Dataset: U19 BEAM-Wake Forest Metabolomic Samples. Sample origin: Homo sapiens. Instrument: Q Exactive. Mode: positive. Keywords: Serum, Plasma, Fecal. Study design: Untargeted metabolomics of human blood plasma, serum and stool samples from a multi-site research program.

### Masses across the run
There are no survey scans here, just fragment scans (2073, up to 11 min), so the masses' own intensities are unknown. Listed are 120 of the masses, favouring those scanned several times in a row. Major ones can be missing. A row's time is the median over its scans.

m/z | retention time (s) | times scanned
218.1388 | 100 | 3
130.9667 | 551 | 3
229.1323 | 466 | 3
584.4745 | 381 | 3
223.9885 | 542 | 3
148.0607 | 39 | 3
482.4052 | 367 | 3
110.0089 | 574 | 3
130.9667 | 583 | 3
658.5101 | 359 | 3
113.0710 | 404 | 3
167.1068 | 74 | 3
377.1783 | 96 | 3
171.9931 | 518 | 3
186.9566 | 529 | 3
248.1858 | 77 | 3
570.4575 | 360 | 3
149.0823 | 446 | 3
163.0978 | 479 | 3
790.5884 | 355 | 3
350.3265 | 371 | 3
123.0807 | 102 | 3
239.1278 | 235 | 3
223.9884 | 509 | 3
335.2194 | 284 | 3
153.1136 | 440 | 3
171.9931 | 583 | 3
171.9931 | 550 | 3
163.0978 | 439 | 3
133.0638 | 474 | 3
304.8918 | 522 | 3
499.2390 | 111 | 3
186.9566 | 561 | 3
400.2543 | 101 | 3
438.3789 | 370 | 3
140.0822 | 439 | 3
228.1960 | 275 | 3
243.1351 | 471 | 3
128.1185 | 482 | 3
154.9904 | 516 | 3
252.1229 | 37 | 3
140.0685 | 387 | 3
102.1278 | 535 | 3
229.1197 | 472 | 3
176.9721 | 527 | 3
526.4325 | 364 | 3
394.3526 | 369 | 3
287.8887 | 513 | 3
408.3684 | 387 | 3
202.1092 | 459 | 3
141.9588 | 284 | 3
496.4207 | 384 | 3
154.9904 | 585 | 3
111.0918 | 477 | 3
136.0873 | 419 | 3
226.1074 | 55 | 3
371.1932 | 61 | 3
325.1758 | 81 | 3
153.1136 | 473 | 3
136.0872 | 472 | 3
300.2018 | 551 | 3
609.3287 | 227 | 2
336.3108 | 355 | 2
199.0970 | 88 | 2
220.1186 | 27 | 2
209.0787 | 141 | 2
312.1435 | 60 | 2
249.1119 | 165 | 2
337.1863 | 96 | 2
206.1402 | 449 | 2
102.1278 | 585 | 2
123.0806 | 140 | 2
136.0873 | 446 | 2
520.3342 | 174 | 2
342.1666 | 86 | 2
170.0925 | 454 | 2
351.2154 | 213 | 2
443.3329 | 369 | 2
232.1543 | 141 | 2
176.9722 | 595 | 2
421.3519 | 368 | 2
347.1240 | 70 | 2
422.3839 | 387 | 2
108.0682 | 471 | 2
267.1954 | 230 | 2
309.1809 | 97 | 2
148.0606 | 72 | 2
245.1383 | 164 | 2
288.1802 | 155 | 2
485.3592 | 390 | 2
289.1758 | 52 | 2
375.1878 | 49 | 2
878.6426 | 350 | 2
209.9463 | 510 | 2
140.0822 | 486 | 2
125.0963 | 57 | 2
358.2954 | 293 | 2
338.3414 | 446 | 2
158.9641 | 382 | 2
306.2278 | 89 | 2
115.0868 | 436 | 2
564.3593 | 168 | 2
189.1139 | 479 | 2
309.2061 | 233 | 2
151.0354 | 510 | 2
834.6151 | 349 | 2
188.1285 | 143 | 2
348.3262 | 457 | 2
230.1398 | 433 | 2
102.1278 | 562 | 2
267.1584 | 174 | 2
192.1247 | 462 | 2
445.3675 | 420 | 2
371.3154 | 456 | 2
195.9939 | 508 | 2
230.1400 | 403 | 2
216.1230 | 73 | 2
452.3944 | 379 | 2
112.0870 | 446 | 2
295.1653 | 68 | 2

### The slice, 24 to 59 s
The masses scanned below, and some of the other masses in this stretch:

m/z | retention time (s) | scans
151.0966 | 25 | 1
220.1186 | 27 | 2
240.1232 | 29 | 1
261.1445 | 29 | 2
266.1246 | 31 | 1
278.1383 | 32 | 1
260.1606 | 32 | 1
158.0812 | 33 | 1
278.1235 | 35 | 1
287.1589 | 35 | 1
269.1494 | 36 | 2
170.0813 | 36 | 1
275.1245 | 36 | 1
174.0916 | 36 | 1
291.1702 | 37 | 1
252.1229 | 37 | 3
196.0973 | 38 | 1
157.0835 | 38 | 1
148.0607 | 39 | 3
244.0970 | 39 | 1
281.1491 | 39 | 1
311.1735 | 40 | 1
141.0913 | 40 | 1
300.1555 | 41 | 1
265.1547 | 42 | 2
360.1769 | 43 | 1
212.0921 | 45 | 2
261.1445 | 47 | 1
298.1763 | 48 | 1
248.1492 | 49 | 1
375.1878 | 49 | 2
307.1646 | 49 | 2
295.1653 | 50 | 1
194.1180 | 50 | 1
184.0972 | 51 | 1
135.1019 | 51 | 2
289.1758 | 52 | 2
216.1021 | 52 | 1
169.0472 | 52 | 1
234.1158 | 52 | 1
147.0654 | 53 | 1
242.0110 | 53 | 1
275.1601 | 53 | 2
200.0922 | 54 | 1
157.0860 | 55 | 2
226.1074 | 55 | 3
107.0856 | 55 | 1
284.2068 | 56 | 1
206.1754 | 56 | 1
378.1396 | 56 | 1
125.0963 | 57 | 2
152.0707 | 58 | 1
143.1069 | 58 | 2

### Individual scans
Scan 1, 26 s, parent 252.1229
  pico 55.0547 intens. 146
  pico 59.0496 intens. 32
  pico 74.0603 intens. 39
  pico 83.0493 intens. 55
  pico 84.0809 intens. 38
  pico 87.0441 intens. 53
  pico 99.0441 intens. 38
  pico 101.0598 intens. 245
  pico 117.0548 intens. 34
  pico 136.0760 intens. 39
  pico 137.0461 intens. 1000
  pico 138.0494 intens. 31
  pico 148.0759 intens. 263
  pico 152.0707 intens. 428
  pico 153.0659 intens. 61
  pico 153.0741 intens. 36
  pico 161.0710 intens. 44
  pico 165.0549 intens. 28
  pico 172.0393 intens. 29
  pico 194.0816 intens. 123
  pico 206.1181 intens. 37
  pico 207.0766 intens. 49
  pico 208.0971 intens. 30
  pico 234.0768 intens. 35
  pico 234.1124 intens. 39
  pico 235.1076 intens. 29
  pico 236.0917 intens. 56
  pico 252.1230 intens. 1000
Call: C13H18NO4+; most likely C13H17NO4 as [M+H]+. No structure assigned. Confidence 0.91. Likely class: Carboxylic acids and derivatives. This scan alone may not settle the call.
Peak formulas, by exact mass:
  55.0547 C4H7+
  83.0493 C5H7O+
  87.0441 C4H7O2+
  101.0598 C5H9O2+
  148.0759 C9H10NO+
  152.0707 C8H10NO2+
  194.0816 C10H12NO3+ (C3H6O lost)
  236.0917 C12H14NO4+ (CH4 lost)
  252.1230 precursor
Candidates for C13H17NO4 [M+H]+, with the chance of each:
  N-(3-Oxobutyl)-tyrosine, CC(=O)CCNC(Cc1ccc(O)cc1)C(=O)O 0.14
  Tyr-C4:0, CCCC(=O)NC(Cc1ccc(O)cc1)C(=O)O 0.05
  not listed 0.81

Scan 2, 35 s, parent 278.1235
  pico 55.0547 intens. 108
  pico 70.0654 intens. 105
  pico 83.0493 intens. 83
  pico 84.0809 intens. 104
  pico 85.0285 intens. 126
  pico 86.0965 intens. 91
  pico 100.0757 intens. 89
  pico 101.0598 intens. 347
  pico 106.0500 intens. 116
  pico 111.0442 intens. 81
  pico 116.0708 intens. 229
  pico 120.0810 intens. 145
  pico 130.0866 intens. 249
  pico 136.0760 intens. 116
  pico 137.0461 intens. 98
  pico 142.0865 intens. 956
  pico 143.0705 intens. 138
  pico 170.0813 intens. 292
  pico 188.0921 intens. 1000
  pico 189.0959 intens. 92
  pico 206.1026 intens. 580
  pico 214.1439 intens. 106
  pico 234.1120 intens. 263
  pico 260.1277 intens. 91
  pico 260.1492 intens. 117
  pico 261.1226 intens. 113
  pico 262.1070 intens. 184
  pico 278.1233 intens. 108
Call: C11H20NO7+; most likely C11H19NO7 as [M+H]+. No structure assigned. Confidence 0.94. Likely class: Carboxylic acids and derivatives.
Peak formulas, by exact mass:
  55.0547 C4H7+
  70.0654 C4H8N+
  83.0493 C5H7O+
  84.0809 C5H10N+
  85.0285 C4H5O2+
  86.0965 C5H12N+
  100.0757 C5H10NO+
  101.0598 C5H9O2+
  106.0500 C3H8NO3+
  111.0442 C6H7O2+
  116.0708 C5H10NO2+
  120.0810 C8H10N+
  130.0866 C6H12NO2+
  136.0760 C8H10NO+
  142.0865 C7H12NO2+
  143.0705 C7H11O3+
  170.0813 C8H12NO3+
  188.0921 C8H14NO4+ (C3H6O3 lost)
  206.1026 C8H16NO5+ (C3H4O2 lost)
  278.1233 precursor

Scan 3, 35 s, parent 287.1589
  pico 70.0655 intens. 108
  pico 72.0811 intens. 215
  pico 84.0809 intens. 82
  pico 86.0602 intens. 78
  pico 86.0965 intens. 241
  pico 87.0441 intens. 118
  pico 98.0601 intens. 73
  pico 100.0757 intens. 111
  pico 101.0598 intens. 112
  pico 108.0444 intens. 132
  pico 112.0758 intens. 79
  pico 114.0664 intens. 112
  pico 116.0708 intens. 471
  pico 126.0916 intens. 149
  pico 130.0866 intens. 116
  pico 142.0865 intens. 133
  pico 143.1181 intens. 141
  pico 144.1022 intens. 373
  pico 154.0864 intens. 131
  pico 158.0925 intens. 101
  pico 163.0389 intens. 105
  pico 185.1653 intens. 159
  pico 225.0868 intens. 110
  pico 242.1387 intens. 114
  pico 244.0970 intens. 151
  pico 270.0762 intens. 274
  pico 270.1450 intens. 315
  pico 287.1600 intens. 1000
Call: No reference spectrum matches. Formula: undetermined. Neutral losses: CH3NO to 242.1387. By mass alone: 154.0864 C8H12NO2+, 144.1022 C7H14NO2+, 143.1181 C7H15N2O+, 142.0865 C7H12NO2+, 130.0866 C6H12NO2+, 126.0916 C7H12NO+, 116.0708 C5H10NO2+, 114.0664 C4H8N3O+, 112.0758 C6H10NO+, 108.0444 C6H6NO+, 101.0598 C5H9O2+, 100.0757 C5H10NO+, 98.0601 C5H8NO+, 87.0441 C4H7O2+, 86.0965 C5H12N+, 86.0602 C4H8NO+, 84.0809 C5H10N+, 72.0811 C4H10N+, 70.0655 C4H8N+. Commonly read as 86.0965 (leucine or isoleucine immonium), 84.0809 (lysine or pipecolate immonium), 70.0655 (proline immonium), though other structures fit.

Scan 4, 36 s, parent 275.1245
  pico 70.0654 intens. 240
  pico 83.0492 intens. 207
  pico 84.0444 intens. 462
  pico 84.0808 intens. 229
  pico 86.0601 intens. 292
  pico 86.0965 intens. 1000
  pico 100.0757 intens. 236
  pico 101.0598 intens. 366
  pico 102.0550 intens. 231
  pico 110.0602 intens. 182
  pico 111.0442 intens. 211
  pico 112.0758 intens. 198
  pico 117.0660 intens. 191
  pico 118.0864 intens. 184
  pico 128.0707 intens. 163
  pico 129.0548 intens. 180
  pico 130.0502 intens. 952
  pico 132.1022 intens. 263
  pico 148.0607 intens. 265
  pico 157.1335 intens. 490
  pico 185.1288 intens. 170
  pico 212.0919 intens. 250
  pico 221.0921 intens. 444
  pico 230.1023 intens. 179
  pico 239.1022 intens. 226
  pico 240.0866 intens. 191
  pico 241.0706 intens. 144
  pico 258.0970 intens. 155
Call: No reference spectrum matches. Formula: undetermined. Neutral losses: H2O + NH3 to 240.0866, CH3NO to 230.1023, 3 H2O to 221.0921. By mass alone: 157.1335 C8H17N2O+, 148.0607 C5H10NO4+, 132.1022 C6H14NO2+, 130.0502 C5H8NO3+, 129.0548 C6H9O3+, 128.0707 C6H10NO2+, 118.0864 C5H12NO2+, 117.0660 C4H9N2O2+, 112.0758 C6H10NO+, 111.0442 C6H7O2+, 110.0602 C6H8NO+, 102.0550 C4H8NO2+, 101.0598 C5H9O2+, 100.0757 C5H10NO+, 86.0965 C5H12N+, 86.0601 C4H8NO+, 84.0808 C5H10N+, 84.0444 C4H6NO+, 83.0492 C5H7O+, 70.0654 C4H8N+. Commonly read as 86.0965 (leucine or isoleucine immonium), 84.0808 (lysine or pipecolate immonium), 84.0444 (glutamate or glutamine fragment), though other structures fit.

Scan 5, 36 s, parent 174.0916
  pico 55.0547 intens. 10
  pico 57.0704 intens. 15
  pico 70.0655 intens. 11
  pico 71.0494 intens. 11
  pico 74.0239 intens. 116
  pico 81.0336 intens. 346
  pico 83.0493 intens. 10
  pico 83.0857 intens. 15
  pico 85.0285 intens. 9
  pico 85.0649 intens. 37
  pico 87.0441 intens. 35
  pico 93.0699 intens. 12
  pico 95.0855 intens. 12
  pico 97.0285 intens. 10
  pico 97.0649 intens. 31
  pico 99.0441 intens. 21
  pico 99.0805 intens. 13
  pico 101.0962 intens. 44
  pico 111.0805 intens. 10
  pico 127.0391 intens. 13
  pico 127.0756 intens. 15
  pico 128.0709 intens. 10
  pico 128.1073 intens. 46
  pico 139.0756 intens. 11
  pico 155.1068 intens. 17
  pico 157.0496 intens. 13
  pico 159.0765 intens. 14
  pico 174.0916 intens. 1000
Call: Ion formula probably C11H12NO+. This scan alone may not settle the call. Confidence 0.89.
Peak formulas, by exact mass:
  81.0336 C5H5O+ (C6H7N lost)
  85.0649 C5H9O+ (C6H3N lost)
  97.0649 C6H9O+ (C5H3N lost)
  174.0916 precursor

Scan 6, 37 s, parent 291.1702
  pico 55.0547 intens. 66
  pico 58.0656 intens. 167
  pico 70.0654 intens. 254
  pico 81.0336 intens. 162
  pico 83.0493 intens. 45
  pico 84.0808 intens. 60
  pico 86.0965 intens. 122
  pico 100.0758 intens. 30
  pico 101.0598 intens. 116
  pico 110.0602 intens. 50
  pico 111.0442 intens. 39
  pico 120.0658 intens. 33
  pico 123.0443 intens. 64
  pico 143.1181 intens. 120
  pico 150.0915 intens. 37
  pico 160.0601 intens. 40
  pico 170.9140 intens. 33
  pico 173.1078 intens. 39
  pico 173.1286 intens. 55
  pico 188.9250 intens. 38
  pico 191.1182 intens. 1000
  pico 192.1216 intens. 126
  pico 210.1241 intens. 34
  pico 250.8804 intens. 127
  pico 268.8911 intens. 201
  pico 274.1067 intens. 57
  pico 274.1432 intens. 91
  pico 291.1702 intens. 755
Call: The ion is C16H23N2O3+. Confidence 0.97.
Peak formulas, by exact mass:
  55.0547 C4H7+
  58.0656 C3H8N+
  70.0654 C4H8N+
  81.0336 C5H5O+
  83.0493 C5H7O+
  84.0808 C5H10N+
  86.0965 C5H12N+
  101.0598 C5H9O2+
  110.0602 C6H8NO+
  123.0443 C7H7O2+
  143.1181 C7H15N2O+
  173.1286 C8H17N2O2+
  191.1182 C11H15N2O+
  274.1432 C16H20NO3+ (NH3 lost)
  291.1702 precursor

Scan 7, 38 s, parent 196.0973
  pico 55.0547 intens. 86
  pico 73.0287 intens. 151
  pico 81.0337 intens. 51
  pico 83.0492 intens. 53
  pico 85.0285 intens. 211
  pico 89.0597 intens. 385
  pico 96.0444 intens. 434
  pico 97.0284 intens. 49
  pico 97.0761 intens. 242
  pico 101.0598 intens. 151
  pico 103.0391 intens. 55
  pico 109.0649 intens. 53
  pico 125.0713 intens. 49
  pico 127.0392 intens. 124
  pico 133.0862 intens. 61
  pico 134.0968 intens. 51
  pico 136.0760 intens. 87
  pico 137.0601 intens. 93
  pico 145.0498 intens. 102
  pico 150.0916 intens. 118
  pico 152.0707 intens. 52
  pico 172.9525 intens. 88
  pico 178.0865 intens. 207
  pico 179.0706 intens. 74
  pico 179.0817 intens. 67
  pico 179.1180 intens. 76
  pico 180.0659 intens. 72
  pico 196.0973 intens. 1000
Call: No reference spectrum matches. Formula: undetermined. Neutral losses: NH3 to 179.0706, H2O to 178.0865, CH2O2 to 150.0916, C2H4O2 to 136.0760. By mass alone: 152.0707 C8H10NO2+, 150.0916 C9H12NO+, 137.0601 C8H9O2+, 136.0760 C8H10NO+, 134.0968 C9H12N+, 127.0392 C6H7O3+, 125.0713 C6H9N2O+, 109.0649 C7H9O+, 103.0391 C4H7O3+, 101.0598 C5H9O2+, 97.0284 C5H5O2+, 96.0444 C5H6NO+, 89.0597 C4H9O2+, 85.0285 C4H5O2+, 83.0492 C5H7O+, 81.0337 C5H5O+, 73.0287 C3H5O2+, 55.0547 C4H7+. Commonly read as 136.0760 (tyrosine immonium), 89.0597 (polyethylene glycol unit), though other structures fit.

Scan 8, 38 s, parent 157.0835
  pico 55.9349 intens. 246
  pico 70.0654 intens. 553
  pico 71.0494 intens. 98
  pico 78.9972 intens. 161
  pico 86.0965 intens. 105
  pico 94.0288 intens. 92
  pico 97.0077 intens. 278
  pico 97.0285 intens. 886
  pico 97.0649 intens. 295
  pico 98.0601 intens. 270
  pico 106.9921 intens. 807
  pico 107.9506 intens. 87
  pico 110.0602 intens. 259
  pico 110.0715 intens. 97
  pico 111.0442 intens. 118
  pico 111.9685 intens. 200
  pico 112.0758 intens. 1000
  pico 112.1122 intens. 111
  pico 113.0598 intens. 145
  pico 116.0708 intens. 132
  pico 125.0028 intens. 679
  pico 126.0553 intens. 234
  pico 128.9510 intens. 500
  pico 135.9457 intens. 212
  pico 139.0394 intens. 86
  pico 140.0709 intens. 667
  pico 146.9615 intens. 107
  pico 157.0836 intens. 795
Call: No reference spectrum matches. Formula: undetermined. By mass alone: 126.0553 C6H8NO2+, 116.0708 C5H10NO2+, 113.0598 C6H9O2+, 112.0758 C6H10NO+, 111.0442 C6H7O2+, 110.0715 C5H8N3+, 110.0602 C6H8NO+, 98.0601 C5H8NO+, 97.0285 C5H5O2+.

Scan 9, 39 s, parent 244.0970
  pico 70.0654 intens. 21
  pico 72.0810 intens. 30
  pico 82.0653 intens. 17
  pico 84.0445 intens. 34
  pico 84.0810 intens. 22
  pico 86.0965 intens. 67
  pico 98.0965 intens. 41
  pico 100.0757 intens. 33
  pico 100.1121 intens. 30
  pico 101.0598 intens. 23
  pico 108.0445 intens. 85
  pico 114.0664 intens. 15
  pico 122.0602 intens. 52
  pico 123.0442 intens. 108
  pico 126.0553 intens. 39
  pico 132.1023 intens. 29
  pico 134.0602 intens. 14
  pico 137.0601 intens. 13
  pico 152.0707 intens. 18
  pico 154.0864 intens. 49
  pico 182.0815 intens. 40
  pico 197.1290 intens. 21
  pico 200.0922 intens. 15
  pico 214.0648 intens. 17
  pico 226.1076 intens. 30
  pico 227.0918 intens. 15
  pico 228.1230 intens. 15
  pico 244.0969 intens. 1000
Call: Ion formula probably C14H14NO3+.

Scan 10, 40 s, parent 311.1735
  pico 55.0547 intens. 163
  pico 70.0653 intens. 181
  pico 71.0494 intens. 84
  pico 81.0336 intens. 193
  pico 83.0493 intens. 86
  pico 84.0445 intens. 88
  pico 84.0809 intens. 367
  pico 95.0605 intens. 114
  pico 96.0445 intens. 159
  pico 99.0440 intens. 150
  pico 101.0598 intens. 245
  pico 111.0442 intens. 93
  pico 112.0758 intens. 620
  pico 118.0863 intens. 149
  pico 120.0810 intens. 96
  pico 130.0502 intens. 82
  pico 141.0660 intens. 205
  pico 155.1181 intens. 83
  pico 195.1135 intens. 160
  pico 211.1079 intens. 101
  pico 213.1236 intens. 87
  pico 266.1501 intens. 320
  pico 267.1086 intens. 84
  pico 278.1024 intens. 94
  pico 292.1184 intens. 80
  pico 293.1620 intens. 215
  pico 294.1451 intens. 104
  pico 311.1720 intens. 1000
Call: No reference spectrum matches. Formula: undetermined. By mass alone: 155.1181 C8H15N2O+, 141.0660 C6H9N2O2+, 130.0502 C5H8NO3+, 120.0810 C8H10N+, 118.0863 C5H12NO2+, 112.0758 C6H10NO+, 111.0442 C6H7O2+, 101.0598 C5H9O2+, 99.0440 C5H7O2+, 96.0445 C5H6NO+, 95.0605 C5H7N2+, 84.0809 C5H10N+, 84.0445 C4H6NO+, 83.0493 C5H7O+, 81.0336 C5H5O+, 71.0494 C4H7O+, 70.0653 C4H8N+, 55.0547 C4H7+. Commonly read as 120.0810 (phenylalanine immonium), 84.0809 (lysine or pipecolate immonium), 70.0653 (proline immonium), though other structures fit.

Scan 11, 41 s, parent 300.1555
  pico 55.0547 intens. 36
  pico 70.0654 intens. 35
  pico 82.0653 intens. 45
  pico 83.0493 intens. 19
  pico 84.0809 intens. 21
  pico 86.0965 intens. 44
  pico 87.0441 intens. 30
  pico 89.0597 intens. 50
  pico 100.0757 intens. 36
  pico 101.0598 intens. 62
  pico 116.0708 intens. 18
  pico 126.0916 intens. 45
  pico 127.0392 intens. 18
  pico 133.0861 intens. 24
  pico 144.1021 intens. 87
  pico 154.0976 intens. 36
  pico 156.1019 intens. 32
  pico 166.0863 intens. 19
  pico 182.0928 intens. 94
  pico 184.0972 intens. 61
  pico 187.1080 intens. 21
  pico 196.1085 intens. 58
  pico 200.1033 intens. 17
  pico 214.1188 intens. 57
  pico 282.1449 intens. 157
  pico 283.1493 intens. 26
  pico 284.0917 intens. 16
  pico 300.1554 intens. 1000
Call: Ion formula probably C13H22N3O5+. Confidence 0.75.
Peak formulas, by exact mass:
  55.0547 C4H7+
  70.0654 C4H8N+
  82.0653 C5H8N+
  83.0493 C5H7O+
  84.0809 C5H10N+
  86.0965 C5H12N+
  87.0441 C4H7O2+
  89.0597 C4H9O2+
  100.0757 C5H10NO+
  101.0598 C5H9O2+
  116.0708 C5H10NO2+
  126.0916 C7H12NO+
  127.0392 C6H7O3+
  133.0861 C6H13O3+
  144.1021 C7H14NO2+
  154.0976 C7H12N3O+
  156.1019 C8H14NO2+
  166.0863 C9H12NO2+
  182.0928 C8H12N3O2+
  184.0972 C9H14NO3+
  187.1080 C8H15N2O3+
  196.1085 C9H14N3O2+
  200.1033 C8H14N3O3+
  214.1188 C9H16N3O3+ (C4H6O2 lost)
  282.1449 C13H20N3O4+ (H2O lost)
  300.1554 precursor

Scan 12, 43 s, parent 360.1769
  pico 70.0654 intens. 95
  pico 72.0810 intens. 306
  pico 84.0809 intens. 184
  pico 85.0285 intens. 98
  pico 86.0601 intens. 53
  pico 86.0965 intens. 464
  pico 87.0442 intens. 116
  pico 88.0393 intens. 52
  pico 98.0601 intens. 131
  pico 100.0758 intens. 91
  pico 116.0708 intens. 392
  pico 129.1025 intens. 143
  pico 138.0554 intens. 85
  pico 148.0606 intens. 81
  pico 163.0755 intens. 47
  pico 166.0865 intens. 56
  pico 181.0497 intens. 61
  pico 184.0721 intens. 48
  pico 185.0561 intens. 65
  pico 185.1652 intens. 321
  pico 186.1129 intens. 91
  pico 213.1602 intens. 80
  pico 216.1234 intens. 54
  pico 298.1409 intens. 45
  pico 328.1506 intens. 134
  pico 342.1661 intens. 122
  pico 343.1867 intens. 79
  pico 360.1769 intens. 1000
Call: Ion formula probably C15H26N3O7+. Confidence 0.58.
Peak formulas, by exact mass:
  70.0654 C4H8N+
  72.0810 C4H10N+
  84.0809 C5H10N+
  85.0285 C4H5O2+
  86.0601 C4H8NO+
  86.0965 C5H12N+
  87.0442 C4H7O2+
  88.0393 C3H6NO2+
  98.0601 C5H8NO+
  100.0758 C5H10NO+
  116.0708 C5H10NO2+
  129.1025 C6H13N2O+
  138.0554 C7H8NO2+
  148.0606 C5H10NO4+
  163.0755 C10H11O2+
  166.0865 C9H12NO2+
  181.0497 C9H9O4+
  185.0561 C7H9N2O4+
  185.1652 C10H21N2O+
  186.1129 C9H16NO3+
  213.1602 C11H21N2O2+
  216.1234 C10H18NO4+
  298.1409 C13H20N3O5+ (C2H6O2 lost)
  328.1506 C14H22N3O6+ (CH4O lost)
  342.1661 C15H24N3O6+ (H2O lost)
  360.1769 precursor

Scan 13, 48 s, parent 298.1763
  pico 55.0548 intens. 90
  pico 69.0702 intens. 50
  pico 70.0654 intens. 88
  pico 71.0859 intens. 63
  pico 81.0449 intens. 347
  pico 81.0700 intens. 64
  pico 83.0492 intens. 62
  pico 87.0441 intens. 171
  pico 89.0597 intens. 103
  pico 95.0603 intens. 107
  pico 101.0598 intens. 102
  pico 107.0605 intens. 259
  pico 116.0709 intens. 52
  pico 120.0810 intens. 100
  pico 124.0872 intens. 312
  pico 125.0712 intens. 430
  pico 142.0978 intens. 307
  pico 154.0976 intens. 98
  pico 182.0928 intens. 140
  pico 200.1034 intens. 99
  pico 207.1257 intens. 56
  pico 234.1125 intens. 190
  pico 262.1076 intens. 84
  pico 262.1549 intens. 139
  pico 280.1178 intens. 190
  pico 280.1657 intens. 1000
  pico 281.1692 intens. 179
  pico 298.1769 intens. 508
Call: C14H24N3O4+; most likely C14H23N3O4 as [M+H]+. No structure assigned. Confidence 0.89.
Peak formulas, by exact mass:
  55.0548 C4H7+
  69.0702 C5H9+
  70.0654 C4H8N+
  71.0859 C5H11+
  81.0449 C4H5N2+
  81.0700 C6H9+
  87.0441 C4H7O2+
  95.0603 C5H7N2+
  101.0598 C5H9O2+
  107.0605 C6H7N2+
  116.0709 C5H10NO2+
  120.0810 C8H10N+
  124.0872 C6H10N3+
  125.0712 C6H9N2O+
  142.0978 C6H12N3O+
  154.0976 C7H12N3O+
  182.0928 C8H12N3O2+
  200.1034 C8H14N3O3+ (C6H10O lost)
  234.1125 C13H16NO3+
  262.1549 C14H20N3O2+ (2 H2O lost)
  280.1657 C14H22N3O3+ (H2O lost)
  298.1769 precursor
Candidates for C14H23N3O4 [M+H]+, with the chance of each:
  O=C(O)CCCCCCC(=O)NC(CO)Cc1cnc[nH]1 (in silico) 0.20
  not listed 0.80

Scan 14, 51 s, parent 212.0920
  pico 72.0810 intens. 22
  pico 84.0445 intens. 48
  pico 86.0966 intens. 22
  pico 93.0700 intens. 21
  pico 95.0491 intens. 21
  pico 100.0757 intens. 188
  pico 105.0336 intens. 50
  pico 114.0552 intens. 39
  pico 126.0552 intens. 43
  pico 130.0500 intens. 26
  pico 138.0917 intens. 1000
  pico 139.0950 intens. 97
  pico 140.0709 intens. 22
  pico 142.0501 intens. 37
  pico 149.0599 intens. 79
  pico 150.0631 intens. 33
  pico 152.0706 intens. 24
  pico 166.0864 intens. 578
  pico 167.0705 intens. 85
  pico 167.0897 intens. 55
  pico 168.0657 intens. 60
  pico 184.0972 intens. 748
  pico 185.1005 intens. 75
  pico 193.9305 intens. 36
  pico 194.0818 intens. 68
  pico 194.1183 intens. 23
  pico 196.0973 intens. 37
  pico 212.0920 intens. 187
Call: The ion is C10H14NO4+. Confidence 1.00. Likely class: Carboxylic acids and derivatives.
Peak formulas, by exact mass:
  84.0445 C4H6NO+
  100.0757 C5H10NO+
  105.0336 C7H5O+
  126.0552 C6H8NO2+ (C4H6O2 lost)
  138.0917 C8H12NO+ (C2H2O3 lost)
  149.0599 C9H9O2+ (CH5NO2 lost)
  166.0864 C9H12NO2+ (CH2O2 lost)
  167.0705 C9H11O3+ (CH3NO lost)
  168.0657 C8H10NO3+ (C2H4O lost)
  184.0972 C9H14NO3+ (CO lost)
  194.0818 C10H12NO3+ (H2O lost)
  212.0920 precursor

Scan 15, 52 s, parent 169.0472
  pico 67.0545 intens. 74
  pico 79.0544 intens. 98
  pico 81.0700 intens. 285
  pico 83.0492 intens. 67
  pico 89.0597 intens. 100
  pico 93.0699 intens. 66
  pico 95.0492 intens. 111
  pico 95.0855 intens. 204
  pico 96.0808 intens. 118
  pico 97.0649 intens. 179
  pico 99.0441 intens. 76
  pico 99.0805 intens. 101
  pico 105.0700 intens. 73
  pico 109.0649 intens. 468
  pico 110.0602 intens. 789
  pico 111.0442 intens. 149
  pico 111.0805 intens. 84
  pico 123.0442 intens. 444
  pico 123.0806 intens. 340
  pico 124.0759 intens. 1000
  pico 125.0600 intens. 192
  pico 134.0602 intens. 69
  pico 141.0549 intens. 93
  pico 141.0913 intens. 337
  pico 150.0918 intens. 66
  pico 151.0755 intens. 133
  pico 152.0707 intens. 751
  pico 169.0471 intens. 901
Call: C6H10NaO4+; most likely C6H10O4 as [M+Na]+. No structure assigned. Much of the strong signal is not assigned to this ion.

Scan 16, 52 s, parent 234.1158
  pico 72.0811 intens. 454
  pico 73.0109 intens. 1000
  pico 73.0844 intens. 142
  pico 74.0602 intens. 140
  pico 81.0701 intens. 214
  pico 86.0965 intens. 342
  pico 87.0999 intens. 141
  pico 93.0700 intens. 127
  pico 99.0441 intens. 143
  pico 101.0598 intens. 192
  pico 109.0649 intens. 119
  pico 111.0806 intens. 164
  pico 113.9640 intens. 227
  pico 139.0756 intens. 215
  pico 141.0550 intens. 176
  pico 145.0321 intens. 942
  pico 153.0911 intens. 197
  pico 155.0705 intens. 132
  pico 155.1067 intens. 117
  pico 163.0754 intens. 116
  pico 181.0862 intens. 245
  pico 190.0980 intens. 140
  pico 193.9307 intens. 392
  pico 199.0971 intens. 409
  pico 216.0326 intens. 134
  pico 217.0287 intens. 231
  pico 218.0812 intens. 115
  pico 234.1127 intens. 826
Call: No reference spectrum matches. Candidate ion formulas, none certain: C10H20NO3S+, score 0.73. The first would be C10H19NO3S as [M+H]+. If C10H20NO3S+: assigned product ions: 155.1067 C9H15O2+, 155.0705 C8H11O3+, 153.0911 C9H13O2+, 145.0321 C6H9O2S+, 141.0550 C7H9O3+, 139.0756 C8H11O2+, 111.0806 C7H11O+, 109.0649 C7H9O+, 101.0598 C5H9O2+, 99.0441 C5H7O2+, 93.0700 C7H9+, 86.0965 C5H12N+, 81.0701 C6H9+, 74.0602 C3H8NO+, 73.0109 C3H5S+, 72.0811 C4H10N+.

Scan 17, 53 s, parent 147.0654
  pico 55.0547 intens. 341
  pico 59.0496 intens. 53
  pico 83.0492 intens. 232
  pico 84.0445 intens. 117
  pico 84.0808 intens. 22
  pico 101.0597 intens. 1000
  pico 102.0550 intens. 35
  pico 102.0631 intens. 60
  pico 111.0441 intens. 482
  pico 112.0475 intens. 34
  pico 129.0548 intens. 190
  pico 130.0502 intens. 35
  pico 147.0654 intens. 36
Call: Appears at about the same time as scan 15, and together they fit one molecule, C6H10O4, as [M+Na]+ there and [M+H]+ here. Neutral formula C6H10O4 ([M+H]+); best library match adipic acid, SMILES O=C(O)CCCCC(=O)O. Class: Fatty Acyls.
Peak formulas, by exact mass:
  55.0547 C4H7+ (C2H4O4 lost)
  59.0496 C3H7O+ (C3H4O3 lost)
  83.0492 C5H7O+ (CH2O2 + H2O lost)
  101.0597 C5H9O2+ (CH2O2 lost)
  111.0441 C6H7O2+ (2 H2O lost)
  129.0548 C6H9O3+ (H2O lost)
  147.0654 precursor

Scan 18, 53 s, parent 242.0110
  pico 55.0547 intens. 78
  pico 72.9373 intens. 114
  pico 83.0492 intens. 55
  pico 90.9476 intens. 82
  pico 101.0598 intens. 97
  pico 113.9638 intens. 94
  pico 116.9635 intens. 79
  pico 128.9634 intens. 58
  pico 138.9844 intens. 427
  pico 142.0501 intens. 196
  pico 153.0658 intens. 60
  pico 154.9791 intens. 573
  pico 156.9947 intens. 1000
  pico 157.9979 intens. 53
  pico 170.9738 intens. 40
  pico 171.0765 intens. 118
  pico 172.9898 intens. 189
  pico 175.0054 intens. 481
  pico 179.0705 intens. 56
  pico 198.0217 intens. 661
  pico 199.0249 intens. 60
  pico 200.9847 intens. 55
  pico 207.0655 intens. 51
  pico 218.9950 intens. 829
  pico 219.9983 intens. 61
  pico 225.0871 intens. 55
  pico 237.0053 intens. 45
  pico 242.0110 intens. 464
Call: Likely iron adduct ion: FeC8H12NO4+. Confidence 0.91.

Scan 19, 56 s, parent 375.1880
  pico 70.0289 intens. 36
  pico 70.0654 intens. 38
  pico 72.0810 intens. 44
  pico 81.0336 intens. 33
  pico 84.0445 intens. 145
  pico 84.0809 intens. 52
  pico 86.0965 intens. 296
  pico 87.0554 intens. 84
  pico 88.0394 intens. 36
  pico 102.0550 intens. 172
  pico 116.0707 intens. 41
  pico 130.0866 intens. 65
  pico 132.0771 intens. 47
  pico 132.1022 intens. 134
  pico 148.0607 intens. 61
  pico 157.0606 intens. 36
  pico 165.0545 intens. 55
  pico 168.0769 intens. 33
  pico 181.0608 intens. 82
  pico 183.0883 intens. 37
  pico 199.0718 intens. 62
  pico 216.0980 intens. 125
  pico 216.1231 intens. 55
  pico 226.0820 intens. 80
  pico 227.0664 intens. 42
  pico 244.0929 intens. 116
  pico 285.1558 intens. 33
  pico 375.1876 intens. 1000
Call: C15H27N4O7+; most likely C15H26N4O7 as [M+H]+. No structure assigned. Confidence 0.95.
Peak formulas, by exact mass:
  70.0289 C3H4NO+
  70.0654 C4H8N+
  72.0810 C4H10N+
  81.0336 C5H5O+
  84.0445 C4H6NO+
  84.0809 C5H10N+
  86.0965 C5H12N+
  87.0554 C3H7N2O+
  88.0394 C3H6NO2+
  102.0550 C4H8NO2+
  116.0707 C5H10NO2+
  130.0866 C6H12NO2+
  132.0771 C4H10N3O2+
  132.1022 C6H14NO2+
  148.0607 C5H10NO4+
  157.0606 C6H9N2O3+
  165.0545 C9H9O3+
  168.0769 C7H10N3O2+
  181.0608 C8H9N2O3+
  183.0883 C7H11N4O2+
  199.0718 C8H11N2O4+
  216.0980 C8H14N3O4+
  216.1231 C10H18NO4+
  226.0820 C9H12N3O4+
  227.0664 C9H11N2O5+
  244.0929 C9H14N3O5+
  285.1558 C12H21N4O4+ (C3H6O3 lost)
  375.1876 precursor
Candidates for C15H26N4O7 [M+H]+, with the chance of each:
  Asn-Glu-Ile, CCC(C)C(NC(=O)C(CCC(=O)O)NC(=O)C(N)CC(N)=O)C(=O)O 0.09
  Asn-Glu-Leu, CC(C)CC(NC(=O)C(CCC(=O)O)NC(=O)C(N)CC(N)=O)C(=O)O 0.06
  not listed 0.85

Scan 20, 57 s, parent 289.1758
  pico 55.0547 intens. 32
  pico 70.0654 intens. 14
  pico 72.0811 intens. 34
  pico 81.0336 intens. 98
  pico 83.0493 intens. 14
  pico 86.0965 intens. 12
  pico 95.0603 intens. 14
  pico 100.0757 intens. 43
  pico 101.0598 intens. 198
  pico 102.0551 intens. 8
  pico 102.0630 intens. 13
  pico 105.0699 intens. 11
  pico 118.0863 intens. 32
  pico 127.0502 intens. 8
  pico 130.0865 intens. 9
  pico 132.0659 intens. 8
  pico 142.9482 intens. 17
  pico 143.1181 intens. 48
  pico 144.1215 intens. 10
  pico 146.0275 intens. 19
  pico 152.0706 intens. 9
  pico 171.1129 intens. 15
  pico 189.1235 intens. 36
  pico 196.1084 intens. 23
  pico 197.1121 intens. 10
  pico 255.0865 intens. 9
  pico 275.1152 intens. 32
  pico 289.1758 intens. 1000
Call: The ion is C13H25N2O5+. Confidence 0.95. Likely class: Carboxylic acids and derivatives.
Peak formulas, by exact mass:
  55.0547 C4H7+
  70.0654 C4H8N+
  72.0811 C4H10N+
  81.0336 C5H5O+
  83.0493 C5H7O+
  86.0965 C5H12N+
  95.0603 C5H7N2+
  100.0757 C5H10NO+
  101.0598 C5H9O2+
  102.0551 C4H8NO2+
  105.0699 C8H9+
  118.0863 C5H12NO2+
  127.0502 C5H7N2O2+
  130.0865 C6H12NO2+
  132.0659 C5H10NO3+
  143.1181 C7H15N2O+
  152.0706 C8H10NO2+
  171.1129 C8H15N2O2+
  189.1235 C8H17N2O3+
  289.1758 precursor

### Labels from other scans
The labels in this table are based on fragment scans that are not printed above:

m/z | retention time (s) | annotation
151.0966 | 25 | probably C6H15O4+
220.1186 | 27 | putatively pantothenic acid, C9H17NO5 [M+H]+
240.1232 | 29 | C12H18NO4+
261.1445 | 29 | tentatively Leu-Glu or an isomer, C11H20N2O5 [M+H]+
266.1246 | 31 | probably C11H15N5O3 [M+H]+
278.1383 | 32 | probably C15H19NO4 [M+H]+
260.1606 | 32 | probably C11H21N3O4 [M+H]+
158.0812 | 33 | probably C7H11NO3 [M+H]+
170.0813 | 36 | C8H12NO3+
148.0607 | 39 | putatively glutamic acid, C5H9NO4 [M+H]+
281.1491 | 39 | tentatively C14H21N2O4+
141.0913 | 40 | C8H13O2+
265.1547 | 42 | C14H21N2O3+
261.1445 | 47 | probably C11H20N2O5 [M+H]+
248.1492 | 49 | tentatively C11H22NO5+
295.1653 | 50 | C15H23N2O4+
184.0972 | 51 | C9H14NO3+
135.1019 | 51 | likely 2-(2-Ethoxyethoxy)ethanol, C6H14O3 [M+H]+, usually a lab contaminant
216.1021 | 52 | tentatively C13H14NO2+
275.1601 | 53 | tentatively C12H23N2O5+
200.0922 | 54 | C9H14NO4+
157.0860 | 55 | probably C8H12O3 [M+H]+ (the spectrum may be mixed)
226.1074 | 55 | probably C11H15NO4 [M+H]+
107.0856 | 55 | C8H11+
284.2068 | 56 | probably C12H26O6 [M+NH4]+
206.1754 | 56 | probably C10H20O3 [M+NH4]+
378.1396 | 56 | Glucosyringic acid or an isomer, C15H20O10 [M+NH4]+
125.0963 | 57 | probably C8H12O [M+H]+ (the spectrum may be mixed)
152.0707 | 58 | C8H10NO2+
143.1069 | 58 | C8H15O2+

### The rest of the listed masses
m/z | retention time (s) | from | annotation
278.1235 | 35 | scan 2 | probably C11H19NO7 [M+H]+
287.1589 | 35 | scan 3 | unknown
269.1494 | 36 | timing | probably [M+NH4]+ of the molecule that gives 252.1229 (C13H17NO4)
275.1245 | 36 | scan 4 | unknown
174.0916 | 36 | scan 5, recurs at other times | tentatively C11H12NO+ (perhaps background, or a peak's tail)
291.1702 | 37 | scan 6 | C16H23N2O3+
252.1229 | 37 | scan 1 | probably C13H17NO4 [M+H]+
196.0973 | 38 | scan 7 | unknown
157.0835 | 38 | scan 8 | unknown
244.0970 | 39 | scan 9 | tentatively C14H14NO3+
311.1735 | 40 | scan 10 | unknown
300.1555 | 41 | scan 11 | tentatively C13H22N3O5+
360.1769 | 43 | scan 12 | tentatively C15H26N3O7+
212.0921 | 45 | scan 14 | C10H14NO4+
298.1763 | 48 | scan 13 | probably C14H23N3O4 [M+H]+
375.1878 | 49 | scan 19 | probably C15H26N4O7 [M+H]+
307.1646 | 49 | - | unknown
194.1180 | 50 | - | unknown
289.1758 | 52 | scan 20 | C13H25N2O5+
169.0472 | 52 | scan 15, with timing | probably [M+Na]+ of the molecule that gives 147.0654 (putatively adipic acid)
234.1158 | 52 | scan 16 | unknown
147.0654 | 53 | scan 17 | putatively adipic acid, C6H10O4 [M+H]+
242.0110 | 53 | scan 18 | probably an iron adduct ion

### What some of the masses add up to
- At 37 s, 2 masses probably come from one molecule, C13H17NO4: 252.1229 [M+H]+ and 269.1494 [M+NH4]+.
- At 53 s, 2 masses probably come from one molecule, putatively adipic acid (C6H10O4): 147.0654 [M+H]+ and 169.0472 [M+Na]+.